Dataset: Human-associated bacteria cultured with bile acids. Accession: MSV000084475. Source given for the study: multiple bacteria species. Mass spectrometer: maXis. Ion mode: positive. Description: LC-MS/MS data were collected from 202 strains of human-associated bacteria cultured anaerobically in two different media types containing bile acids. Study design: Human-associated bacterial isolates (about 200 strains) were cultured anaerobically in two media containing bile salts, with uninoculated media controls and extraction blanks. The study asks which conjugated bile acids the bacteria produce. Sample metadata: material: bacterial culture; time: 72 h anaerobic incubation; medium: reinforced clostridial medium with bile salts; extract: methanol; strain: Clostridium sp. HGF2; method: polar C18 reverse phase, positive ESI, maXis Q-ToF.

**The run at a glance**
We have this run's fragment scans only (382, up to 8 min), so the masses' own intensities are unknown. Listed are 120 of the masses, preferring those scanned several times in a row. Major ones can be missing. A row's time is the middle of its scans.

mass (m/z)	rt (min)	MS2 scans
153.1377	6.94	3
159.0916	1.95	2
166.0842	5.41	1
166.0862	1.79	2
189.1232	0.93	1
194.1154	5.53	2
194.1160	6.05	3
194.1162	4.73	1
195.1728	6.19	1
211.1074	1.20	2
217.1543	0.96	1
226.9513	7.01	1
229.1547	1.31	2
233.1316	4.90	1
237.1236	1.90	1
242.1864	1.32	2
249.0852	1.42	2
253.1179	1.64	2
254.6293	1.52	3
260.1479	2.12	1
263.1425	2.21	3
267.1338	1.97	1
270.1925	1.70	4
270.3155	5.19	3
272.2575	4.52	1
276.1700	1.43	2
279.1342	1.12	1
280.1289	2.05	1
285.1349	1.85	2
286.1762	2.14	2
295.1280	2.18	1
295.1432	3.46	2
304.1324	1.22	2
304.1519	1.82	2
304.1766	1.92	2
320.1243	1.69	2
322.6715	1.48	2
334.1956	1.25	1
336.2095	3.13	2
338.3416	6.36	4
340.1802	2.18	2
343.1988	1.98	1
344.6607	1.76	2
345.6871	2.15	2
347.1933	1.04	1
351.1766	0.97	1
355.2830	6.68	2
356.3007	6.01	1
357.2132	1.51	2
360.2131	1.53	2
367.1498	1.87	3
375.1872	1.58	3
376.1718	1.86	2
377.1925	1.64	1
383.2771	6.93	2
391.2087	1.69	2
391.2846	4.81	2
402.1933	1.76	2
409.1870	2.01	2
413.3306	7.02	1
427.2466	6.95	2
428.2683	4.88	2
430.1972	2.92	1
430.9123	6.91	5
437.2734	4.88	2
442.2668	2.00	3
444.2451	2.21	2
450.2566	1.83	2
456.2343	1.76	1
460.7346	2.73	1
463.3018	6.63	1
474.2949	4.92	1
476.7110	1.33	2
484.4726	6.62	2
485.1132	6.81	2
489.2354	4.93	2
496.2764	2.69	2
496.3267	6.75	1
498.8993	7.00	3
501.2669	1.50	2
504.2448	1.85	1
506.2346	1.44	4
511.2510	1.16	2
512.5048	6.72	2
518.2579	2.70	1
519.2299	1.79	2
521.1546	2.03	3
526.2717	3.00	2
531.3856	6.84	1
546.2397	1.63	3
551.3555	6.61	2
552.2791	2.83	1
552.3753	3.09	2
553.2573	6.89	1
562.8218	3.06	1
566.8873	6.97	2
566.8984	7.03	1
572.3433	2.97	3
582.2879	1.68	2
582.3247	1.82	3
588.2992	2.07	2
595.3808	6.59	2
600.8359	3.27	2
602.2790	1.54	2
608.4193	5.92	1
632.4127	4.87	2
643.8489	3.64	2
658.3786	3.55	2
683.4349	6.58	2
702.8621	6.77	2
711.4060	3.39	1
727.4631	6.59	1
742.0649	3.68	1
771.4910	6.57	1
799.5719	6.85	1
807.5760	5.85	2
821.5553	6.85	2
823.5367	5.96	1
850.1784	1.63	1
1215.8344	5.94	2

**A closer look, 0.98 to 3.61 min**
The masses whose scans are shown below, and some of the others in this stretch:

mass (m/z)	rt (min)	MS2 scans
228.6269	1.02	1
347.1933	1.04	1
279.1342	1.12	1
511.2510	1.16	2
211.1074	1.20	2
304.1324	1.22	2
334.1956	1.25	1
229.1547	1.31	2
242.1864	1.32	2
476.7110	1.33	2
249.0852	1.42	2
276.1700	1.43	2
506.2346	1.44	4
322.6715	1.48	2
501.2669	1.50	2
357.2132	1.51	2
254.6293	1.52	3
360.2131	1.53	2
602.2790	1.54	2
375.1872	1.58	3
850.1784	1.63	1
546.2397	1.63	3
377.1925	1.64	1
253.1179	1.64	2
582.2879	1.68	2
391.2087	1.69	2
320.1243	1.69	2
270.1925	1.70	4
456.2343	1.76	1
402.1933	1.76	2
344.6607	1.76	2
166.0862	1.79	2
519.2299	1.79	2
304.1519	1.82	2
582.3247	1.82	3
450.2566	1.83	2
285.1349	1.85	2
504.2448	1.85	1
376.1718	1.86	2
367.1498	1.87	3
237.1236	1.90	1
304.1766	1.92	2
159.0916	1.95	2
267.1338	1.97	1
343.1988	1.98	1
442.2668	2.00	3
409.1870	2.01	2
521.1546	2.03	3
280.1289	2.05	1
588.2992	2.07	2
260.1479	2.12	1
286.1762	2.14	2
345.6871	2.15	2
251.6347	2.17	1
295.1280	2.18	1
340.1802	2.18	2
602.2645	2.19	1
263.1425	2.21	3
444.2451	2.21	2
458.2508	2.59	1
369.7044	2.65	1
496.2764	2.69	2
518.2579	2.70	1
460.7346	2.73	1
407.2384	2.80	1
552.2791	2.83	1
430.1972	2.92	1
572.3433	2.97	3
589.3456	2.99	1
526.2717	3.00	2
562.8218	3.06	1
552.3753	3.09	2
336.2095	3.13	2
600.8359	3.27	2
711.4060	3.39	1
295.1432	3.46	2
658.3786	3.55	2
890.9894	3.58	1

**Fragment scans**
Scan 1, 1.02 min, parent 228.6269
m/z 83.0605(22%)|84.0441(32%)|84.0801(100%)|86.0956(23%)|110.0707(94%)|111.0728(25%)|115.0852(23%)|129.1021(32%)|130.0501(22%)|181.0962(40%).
Unassigned.

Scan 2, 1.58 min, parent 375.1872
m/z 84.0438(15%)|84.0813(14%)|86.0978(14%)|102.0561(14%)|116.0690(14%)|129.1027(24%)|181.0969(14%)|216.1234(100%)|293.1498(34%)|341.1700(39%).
Small ions: 129.1027 C6H13N2O+, 84.0813 C5H10N+, 84.0438 C4H6NO+. Often a marker: 84.0438 (glutamate or glutamine fragment); isomers are possible.

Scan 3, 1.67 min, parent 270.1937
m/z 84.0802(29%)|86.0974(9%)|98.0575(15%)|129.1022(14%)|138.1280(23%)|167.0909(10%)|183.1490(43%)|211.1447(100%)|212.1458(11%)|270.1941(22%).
Ion formula probably C12H24N5O2+. A better scan would help confirm this. Estimated probability 0.68.
Peak assignments: 84.0802 C5H10N+ loss of C7H14N4O2; 86.0974 C5H12N+ loss of C7H12N4O2; 129.1022 C6H13N2O+ loss of C6H11N3O; 138.1280 C9H16N+ loss of C3H8N4O2; 183.1490 C10H19N2O+ loss of C2H5N3O; 211.1447 C11H19N2O2+ loss of CH5N3; 270.1941 precursor
Possible structures for C12H23N5O2 [M+H]+ (probability): cyclo(L-Leu-Arg), CC(C)CC1NC(=O)C(CCCNC(=N)N)NC1=O: 0.25; CCC(C)C1NC(=O)C(CCCNC(=N)N)NC1=O (in silico): 0.03; other: 0.72

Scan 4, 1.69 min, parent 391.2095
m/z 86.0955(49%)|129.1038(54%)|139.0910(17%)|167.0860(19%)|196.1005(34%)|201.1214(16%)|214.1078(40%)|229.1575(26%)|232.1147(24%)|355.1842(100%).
Precursor loses C6H10O5 to 229.1575. Small ions: 86.0955 C5H12N+. Often a marker: 86.0955 (leucine or isoleucine immonium); isomers are possible.

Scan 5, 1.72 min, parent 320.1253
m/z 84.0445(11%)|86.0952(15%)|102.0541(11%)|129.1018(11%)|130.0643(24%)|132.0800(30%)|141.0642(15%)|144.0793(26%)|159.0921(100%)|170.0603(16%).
Likely Tryptophyl-Aspartate, NC(Cc1c[nH]c2ccccc12)C(=O)NC(CC(=O)O)C(=O)O or a close isomer (C15H17N3O5, [M+H]+). Estimated probability 0.72. Likely class: Carboxylic acids and derivatives.
Peak assignments: 84.0445 C4H6NO+; 102.0541 C4H8NO2+; 129.1018 C6H13N2O+ loss of C9H5NO4; 130.0643 C9H8N+ loss of C6H10N2O5; 132.0800 C9H10N+ loss of C6H8N2O5; 159.0921 C10H11N2+ loss of C5H7NO5; 170.0603 C11H8NO+ loss of C4H10N2O4

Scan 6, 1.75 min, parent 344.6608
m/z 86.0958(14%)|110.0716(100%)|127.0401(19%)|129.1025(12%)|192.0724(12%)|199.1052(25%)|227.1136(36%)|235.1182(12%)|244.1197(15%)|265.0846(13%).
Small ions: 129.1025 C6H13N2O+, 86.0958 C5H12N+.

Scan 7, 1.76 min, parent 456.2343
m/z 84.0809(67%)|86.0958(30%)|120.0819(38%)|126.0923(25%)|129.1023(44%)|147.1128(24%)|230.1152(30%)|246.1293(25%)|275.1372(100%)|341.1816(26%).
Small ions: 147.1128 C6H15N2O2+, 126.0923 C7H12NO+, 86.0958 C5H12N+, 84.0809 C5H10N+. Often a marker: 86.0958 (leucine or isoleucine immonium), 84.0809 (lysine or pipecolate immonium); isomers are possible.

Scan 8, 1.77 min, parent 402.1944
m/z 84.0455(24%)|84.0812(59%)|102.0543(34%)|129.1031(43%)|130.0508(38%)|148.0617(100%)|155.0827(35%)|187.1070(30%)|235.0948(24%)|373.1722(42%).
Small ions: 130.0508 C5H8NO3+, 129.1031 C6H13N2O+, 102.0543 C4H8NO2+, 84.0812 C5H10N+. Often a marker: 84.0812 (lysine or pipecolate immonium); isomers are possible.

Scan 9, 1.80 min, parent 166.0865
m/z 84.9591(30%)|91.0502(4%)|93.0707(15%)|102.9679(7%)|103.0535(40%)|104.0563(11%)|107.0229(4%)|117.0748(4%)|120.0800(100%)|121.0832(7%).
Likely Phenylalanine, NC(Cc1ccccc1)C(=O)O (C9H11NO2, [M+H]+). Estimated probability 0.84. Likely class: Carboxylic acids and derivatives. A better scan would help confirm this.
Peak assignments: 93.0707 C7H9+ loss of C2H3NO2; 103.0535 C8H7+ loss of CH5NO2; 120.0800 C8H10N+ phenylalanine immonium
Possible structures for C9H11NO2 [M+H]+ (probability): Phenylalanine, NC(Cc1ccccc1)C(=O)O: 0.84; other: 0.16

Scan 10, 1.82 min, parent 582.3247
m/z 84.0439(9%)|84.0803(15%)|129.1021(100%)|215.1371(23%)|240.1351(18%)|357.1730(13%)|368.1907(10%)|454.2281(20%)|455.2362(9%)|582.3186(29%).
Ion C26H44N7O8+, likely [M+H]+ of C26H43N7O8; structure open. Estimated probability 0.81.
Peak assignments: 84.0439 C4H6NO+; 84.0803 C5H10N+; 129.1021 C6H13N2O+; 240.1351 C11H18N3O3+; 357.1730 C10H25N6O8+; 454.2281 C20H32N5O7+ loss of C6H12N2O; 455.2362 C22H35N2O8+ loss of C4H9N5; 582.3186 precursor
Possible structures for C26H43N7O8 [M+H]+ (probability): CC(C)C(NC(=O)C1CCCN1C(=O)C(CCCCN)NC(=O)C(CCC(N)=O)NC(=O)C1CCC(=O)N1)C(=O)O (in silico): 0.14; other: 0.86

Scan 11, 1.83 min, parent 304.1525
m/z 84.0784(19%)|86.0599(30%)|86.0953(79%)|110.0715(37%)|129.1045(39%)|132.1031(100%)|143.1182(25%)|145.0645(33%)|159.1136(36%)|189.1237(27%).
Ion formula probably C12H22N3O6+. A better scan would help confirm this.

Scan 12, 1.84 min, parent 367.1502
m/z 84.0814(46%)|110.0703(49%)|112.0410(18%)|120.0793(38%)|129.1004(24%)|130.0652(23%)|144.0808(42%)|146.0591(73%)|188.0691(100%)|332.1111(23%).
Composition C17H23N2O7+; not identified further.

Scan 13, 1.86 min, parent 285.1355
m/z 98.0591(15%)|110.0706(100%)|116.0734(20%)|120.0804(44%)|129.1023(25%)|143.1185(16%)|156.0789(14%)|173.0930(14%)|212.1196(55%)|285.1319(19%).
Ion formula probably C15H17N4O2+. A better scan would help confirm this.

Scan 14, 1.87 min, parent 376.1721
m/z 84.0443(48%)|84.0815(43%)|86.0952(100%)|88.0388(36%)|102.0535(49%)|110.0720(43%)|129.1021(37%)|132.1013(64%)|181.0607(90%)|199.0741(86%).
Ion formula probably C15H26N3O8+. Estimated probability 0.53.
Peak assignments: 84.0443 C4H6NO+; 84.0815 C5H10N+; 88.0388 C3H6NO2+; 110.0720 C5H8N3+; 129.1021 C6H13N2O+; 132.1013 C6H14NO2+; 181.0607 C8H9N2O3+ loss of C7H17NO5; 199.0741 C11H9N3O+•
Possible structures for C15H25N3O8 [M+H]+ (probability): Glu-Asp-Leu, CC(C)CC(NC(=O)C(CC(=O)O)NC(=O)C(N)CCC(=O)O)C(=O)O: 0.15; Asp-Glu-Leu, CC(C)CC(NC(=O)C(CCC(=O)O)NC(=O)C(N)CC(=O)O)C(=O)O: 0.07; Asp-Glu-Ile, CCC(C)C(NC(=O)C(CCC(=O)O)NC(=O)C(N)CC(=O)O)C(=O)O: 0.06; Glu-Asp-Ile, CCC(C)C(NC(=O)C(CC(=O)O)NC(=O)C(N)CCC(=O)O)C(=O)O: 0.06; other: 0.66

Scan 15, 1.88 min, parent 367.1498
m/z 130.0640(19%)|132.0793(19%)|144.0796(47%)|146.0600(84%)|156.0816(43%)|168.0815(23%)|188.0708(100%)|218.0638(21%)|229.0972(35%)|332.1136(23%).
[M+H]+ of C17H22N2O7; best candidate, uncertain: 1-beta-D-Glucopyranosyl-L-tryptophan, NC(Cc1cn(C2OC(CO)C(O)C(O)C2O)c2ccccc12)C(=O)O. Estimated probability 0.70. Likely class: Nucleoside and nucleotide analogues.
Peak assignments: 146.0600 C9H8NO+; 156.0816 C11H10N+; 168.0815 C12H10N+ loss of C5H13NO7; 188.0708 C11H10NO2+ loss of C6H13NO5; 229.0972 C13H13N2O2+ loss of C4H10O5; 332.1136 C17H18NO6+ loss of H2O + NH3
Possible structures for C17H22N2O7 [M+H]+ (probability): 1-beta-D-Glucopyranosyl-L-tryptophan, NC(Cc1cn(C2OC(CO)C(O)C(O)C2O)c2ccccc12)C(=O)O: 0.70; Tryptophan 2-C-mannoside, NC(Cc1c(C2OC(CO)C(O)C(O)C2O)[nH]c2ccccc12)C(=O)O: 0.09; other: 0.21

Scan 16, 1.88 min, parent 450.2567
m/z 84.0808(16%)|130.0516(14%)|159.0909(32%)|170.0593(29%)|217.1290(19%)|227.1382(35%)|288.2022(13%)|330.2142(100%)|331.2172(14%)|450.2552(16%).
Precursor loses C6H10O5 to 288.2022. Small ions: 159.0909 C10H11N2+, 84.0808 C5H10N+. Often a marker: 159.0909 (tryptophan immonium), 84.0808 (lysine or pipecolate immonium); isomers are possible.

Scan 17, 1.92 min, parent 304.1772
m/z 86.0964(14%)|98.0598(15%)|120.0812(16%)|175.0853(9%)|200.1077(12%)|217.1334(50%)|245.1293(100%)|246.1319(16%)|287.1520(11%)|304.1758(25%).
Likely N=C(N)NCCCC1NC(=O)C(Cc2ccccc2)NC1=O or a close isomer (C15H21N5O2, [M+H]+). Estimated probability 0.73. Likely class: Carboxylic acids and derivatives.
Peak assignments: 86.0964 C5H12N+; 98.0598 C5H8NO+; 120.0812 C8H10N+ loss of C7H12N4O2; 200.1077 C13H14NO+ loss of C2H8N4O; 217.1334 C13H17N2O+ loss of C2H5N3O; 245.1293 C14H17N2O2+ loss of CH5N3; 304.1758 precursor

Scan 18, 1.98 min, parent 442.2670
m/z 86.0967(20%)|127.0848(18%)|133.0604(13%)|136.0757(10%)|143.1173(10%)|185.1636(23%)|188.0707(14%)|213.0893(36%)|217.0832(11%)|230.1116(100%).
Ion C20H36N5O6+, likely [M+H]+ of C20H35N5O6; structure open. A better scan would help confirm this. Estimated probability 0.92.
Peak assignments: 86.0967 C5H12N+; 133.0604 C4H9N2O3+; 136.0757 C8H10NO+; 143.1173 C7H15N2O+; 188.0707 C11H10NO2+; 213.0893 C12H11N3O+•; 217.0832 C8H13N2O5+
Possible structures for C20H35N5O6 [M+H]+ (probability): CC(C)CC(N)C(=O)NC(C(=O)N1CCCC1C(=O)NC(CC(N)=O)C(=O)O)C(C)C (in silico): 0.08; CCC(C)C(N)C(=O)NC(C(=O)N1CCCC1C(=O)NC(CC(N)=O)C(=O)O)C(C)C (in silico): 0.05; other: 0.87

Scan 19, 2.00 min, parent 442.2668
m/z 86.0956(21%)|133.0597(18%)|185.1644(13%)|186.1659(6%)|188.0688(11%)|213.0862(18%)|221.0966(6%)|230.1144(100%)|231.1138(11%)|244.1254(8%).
Ion C20H36N5O6+, likely [M+H]+ of C20H35N5O6; structure open. A better scan would help confirm this. Estimated probability 0.92.
Peak assignments: 86.0956 C5H12N+; 185.1644 C10H21N2O+; 213.0862 C9H13N2O4+; 221.0966 C16H13O+; 230.1144 C9H16N3O4+; 231.1138 C13H15N2O2+; 244.1254 C5H18N5O6+ loss of C15H18
Possible structures for C20H35N5O6 [M+H]+ (probability): CC(C)CC(N)C(=O)NC(C(=O)N1CCCC1C(=O)NC(CC(N)=O)C(=O)O)C(C)C (in silico): 0.08; CCC(C)C(N)C(=O)NC(C(=O)N1CCCC1C(=O)NC(CC(N)=O)C(=O)O)C(C)C (in silico): 0.05; other: 0.87

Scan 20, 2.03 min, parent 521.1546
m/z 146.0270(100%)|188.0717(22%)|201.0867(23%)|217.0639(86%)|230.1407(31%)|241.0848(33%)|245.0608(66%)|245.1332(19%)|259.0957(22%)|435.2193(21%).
No confident match or formula.

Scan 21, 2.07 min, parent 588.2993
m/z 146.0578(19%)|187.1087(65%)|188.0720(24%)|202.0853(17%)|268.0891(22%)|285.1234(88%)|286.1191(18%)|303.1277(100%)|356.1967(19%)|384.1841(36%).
Ion C24H42N7O10+, likely [M+H]+ of C24H41N7O10; structure open. Estimated probability 0.87. Likely class: Carboxylic acids and derivatives. A better scan would help confirm this.
Peak assignments: 187.1087 C8H15N2O3+; 202.0853 C12H12NO2+; 268.0891 C6H14N5O7+; 285.1234 C16H17N2O3+; 286.1191 C15H16N3O3+

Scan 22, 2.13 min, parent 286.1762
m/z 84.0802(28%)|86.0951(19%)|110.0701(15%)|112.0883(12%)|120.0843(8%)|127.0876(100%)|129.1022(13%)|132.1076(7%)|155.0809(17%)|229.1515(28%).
Ion C13H24N3O4+, likely [M+H]+ of C13H23N3O4; structure open.

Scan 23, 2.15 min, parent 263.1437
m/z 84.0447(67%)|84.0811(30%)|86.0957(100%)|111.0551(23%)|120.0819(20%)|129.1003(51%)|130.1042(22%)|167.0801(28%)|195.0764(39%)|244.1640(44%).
Composition C11H23N2O3S+; not identified further. A better scan would help confirm this.

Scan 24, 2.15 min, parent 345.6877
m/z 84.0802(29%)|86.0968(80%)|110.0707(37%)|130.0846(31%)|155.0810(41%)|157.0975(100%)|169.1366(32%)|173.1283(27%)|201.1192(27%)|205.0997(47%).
Small ions: 110.0707 C5H8N3+, 86.0968 C5H12N+, 84.0802 C5H10N+. Often a marker: 110.0707 (histidine immonium), 86.0968 (leucine or isoleucine immonium), 84.0802 (lysine or pipecolate immonium); isomers are possible.

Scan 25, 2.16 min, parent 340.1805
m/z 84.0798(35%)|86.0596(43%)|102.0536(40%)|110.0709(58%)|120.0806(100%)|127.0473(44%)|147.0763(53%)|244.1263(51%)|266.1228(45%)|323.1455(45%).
Small ions: 147.0763 C5H11N2O3+, 120.0806 C8H10N+, 110.0709 C5H8N3+, 86.0596 C4H8NO+, 84.0798 C5H10N+. Often a marker: 120.0806 (phenylalanine immonium), 110.0709 (histidine immonium), 84.0798 (lysine or pipecolate immonium); isomers are possible.

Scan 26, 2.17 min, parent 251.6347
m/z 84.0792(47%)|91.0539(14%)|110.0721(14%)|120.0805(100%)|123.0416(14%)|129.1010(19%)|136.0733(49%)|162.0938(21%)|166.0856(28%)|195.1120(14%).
Not annotated.

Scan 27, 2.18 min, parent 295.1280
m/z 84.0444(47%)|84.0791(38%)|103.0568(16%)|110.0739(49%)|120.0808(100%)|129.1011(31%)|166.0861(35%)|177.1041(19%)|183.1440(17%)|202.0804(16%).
Ion C14H19N2O5+, likely [M+H]+ of C14H18N2O5; structure open.

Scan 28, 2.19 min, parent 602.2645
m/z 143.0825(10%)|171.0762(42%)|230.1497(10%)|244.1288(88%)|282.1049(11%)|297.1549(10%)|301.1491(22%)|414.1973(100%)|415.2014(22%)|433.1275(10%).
Ion formula probably C29H40N5O7S+. This ion alone may not settle the call. Estimated probability 0.69.
Peak assignments: 171.0762 C7H11N2O3+; 230.1497 C10H20N3O3+; 244.1288 C10H18N3O4+; 297.1549 C13H21N4O4+

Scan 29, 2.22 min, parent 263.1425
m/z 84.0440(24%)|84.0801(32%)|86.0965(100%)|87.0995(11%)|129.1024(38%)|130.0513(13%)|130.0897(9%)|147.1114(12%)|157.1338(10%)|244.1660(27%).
Ion C11H23N2O3S+, likely [M+H]+ of C11H22N2O3S; structure open. Estimated probability 0.85. Likely class: Carboxylic acids and derivatives. A better scan would help confirm this.
Peak assignments: 84.0440 C4H6NO+ loss of C7H17NO2S; 84.0801 C5H10N+ loss of C6H13NO3S; 86.0965 C5H12N+ loss of C6H11NO3S; 129.1024 C6H13N2O+ loss of C5H10O2S; 157.1338 C8H17N2O+ loss of C3H6O2S

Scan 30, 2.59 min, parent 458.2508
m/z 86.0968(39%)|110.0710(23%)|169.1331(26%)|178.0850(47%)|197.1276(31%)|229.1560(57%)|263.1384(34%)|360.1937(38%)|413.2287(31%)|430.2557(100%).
Precursor loses CO to 430.2557, CH3NO to 413.2287. Small ions: 110.0710 C5H8N3+, 86.0968 C5H12N+. Often a marker: 110.0710 (histidine immonium), 86.0968 (leucine or isoleucine immonium); isomers are possible.

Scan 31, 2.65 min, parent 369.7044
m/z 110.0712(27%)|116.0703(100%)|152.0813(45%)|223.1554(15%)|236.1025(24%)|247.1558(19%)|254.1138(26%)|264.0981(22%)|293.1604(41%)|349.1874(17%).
Small ions: 152.0813 C7H10N3O+, 116.0703 C5H10NO2+.

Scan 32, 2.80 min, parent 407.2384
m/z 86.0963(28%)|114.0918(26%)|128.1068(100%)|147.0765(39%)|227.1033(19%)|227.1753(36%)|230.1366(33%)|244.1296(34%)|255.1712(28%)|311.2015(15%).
Precursor loses C6H12O6 to 227.1753. Small ions: 147.0765 C5H11N2O3+, 114.0918 C6H12NO+, 86.0963 C5H12N+. Often a marker: 86.0963 (leucine or isoleucine immonium); isomers are possible.

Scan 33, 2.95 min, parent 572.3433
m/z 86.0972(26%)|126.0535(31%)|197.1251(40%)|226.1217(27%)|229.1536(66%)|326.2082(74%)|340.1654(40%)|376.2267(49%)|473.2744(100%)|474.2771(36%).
Ion formula probably C30H46N5O6+. A better scan would help confirm this. Estimated probability 0.76.
Peak assignments: 86.0972 C5H12N+; 126.0535 C4H6N4O+•; 197.1251 C5H17N4O4+; 226.1217 C15H16NO+; 326.2082 C16H28N3O4+; 340.1654 C19H22N3O3+; 376.2267 C25H30NO2+ loss of C5H16N4O4; 473.2744 C25H37N4O5+ loss of C5H9NO

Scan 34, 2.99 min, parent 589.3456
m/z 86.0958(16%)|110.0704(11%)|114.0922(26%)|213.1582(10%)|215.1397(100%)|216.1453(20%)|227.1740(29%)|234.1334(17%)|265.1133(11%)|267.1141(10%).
Small ions: 114.0922 C6H12NO+, 110.0704 C5H8N3+, 86.0958 C5H12N+. Often a marker: 86.0958 (leucine or isoleucine immonium); isomers are possible.

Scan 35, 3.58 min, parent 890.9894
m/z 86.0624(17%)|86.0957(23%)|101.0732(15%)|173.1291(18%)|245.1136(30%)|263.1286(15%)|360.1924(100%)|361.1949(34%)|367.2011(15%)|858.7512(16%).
Small ions: 86.0957 C5H12N+. Often a marker: 86.0957 (leucine or isoleucine immonium); isomers are possible.

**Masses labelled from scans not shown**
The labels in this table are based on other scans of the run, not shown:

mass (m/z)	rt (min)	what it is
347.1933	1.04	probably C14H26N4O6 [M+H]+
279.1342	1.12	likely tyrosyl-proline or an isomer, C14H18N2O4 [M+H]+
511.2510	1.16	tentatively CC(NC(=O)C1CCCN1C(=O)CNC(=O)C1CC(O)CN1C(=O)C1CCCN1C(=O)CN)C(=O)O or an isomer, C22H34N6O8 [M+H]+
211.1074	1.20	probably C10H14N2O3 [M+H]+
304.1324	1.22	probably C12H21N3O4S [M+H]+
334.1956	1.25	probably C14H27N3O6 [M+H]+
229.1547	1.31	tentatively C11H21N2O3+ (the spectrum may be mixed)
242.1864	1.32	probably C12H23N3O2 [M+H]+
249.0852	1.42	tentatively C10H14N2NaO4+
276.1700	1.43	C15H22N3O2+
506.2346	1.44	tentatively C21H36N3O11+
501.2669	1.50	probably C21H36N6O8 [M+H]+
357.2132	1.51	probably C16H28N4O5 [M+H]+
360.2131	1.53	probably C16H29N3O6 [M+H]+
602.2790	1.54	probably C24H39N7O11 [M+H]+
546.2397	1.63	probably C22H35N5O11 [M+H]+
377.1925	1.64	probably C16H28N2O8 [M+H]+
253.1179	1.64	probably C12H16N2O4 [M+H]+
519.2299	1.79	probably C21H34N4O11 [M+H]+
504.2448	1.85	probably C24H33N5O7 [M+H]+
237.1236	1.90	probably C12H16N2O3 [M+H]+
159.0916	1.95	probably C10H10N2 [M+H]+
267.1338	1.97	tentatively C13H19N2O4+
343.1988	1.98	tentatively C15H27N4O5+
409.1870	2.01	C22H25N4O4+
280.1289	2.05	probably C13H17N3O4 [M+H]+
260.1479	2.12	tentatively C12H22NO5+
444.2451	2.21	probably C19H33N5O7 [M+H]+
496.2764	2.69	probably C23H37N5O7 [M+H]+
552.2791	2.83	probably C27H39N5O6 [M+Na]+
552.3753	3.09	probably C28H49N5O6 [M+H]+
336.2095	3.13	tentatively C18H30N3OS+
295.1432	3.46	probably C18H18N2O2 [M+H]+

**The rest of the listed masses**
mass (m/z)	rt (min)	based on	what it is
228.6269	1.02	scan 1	unassigned
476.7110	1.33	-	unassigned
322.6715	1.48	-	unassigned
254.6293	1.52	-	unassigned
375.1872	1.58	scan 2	unassigned
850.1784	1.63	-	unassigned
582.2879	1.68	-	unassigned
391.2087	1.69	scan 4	unassigned
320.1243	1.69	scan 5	likely Tryptophyl-Aspartate or an isomer, C15H17N3O5 [M+H]+
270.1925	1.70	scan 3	tentatively C12H24N5O2+
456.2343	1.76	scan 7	unassigned
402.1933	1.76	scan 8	unassigned
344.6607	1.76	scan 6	unassigned
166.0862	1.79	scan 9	likely Phenylalanine, C9H11NO2 [M+H]+
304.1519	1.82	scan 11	tentatively C12H22N3O6+
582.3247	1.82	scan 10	probably C26H43N7O8 [M+H]+
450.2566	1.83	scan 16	unassigned
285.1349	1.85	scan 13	tentatively C15H17N4O2+
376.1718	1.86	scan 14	tentatively C15H26N3O8+
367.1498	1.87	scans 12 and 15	tentatively 1-beta-D-Glucopyranosyl-L-tryptophan, C17H22N2O7 [M+H]+
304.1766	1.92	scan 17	likely N=C(N)NCCCC1NC(=O)C(Cc2ccccc2)NC1=O or an isomer, C15H21N5O2 [M+H]+
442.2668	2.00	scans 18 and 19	probably C20H35N5O6 [M+H]+
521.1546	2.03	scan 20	unassigned
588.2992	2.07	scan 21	probably C24H41N7O10 [M+H]+
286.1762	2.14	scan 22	probably C13H23N3O4 [M+H]+
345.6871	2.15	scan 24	unassigned
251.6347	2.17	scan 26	unassigned
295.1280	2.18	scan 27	probably C14H18N2O5 [M+H]+
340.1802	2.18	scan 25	unassigned
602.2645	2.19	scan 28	tentatively C29H40N5O7S+
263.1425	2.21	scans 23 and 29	probably C11H22N2O3S [M+H]+
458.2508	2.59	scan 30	unassigned
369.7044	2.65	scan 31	unassigned
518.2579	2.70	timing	probably [M+Na]+ of the molecule that gives 496.2764 (C23H37N5O7)
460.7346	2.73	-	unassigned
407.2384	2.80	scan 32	unassigned
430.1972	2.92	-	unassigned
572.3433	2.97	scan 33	tentatively C30H46N5O6+
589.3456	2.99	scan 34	unassigned
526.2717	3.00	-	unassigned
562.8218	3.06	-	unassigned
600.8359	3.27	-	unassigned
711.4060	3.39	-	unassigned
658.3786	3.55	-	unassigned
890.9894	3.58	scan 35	unassigned

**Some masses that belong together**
- At 2.69 min, 2 masses probably come from one molecule, C23H37N5O7: 496.2764 [M+H]+ and 518.2579 [M+Na]+.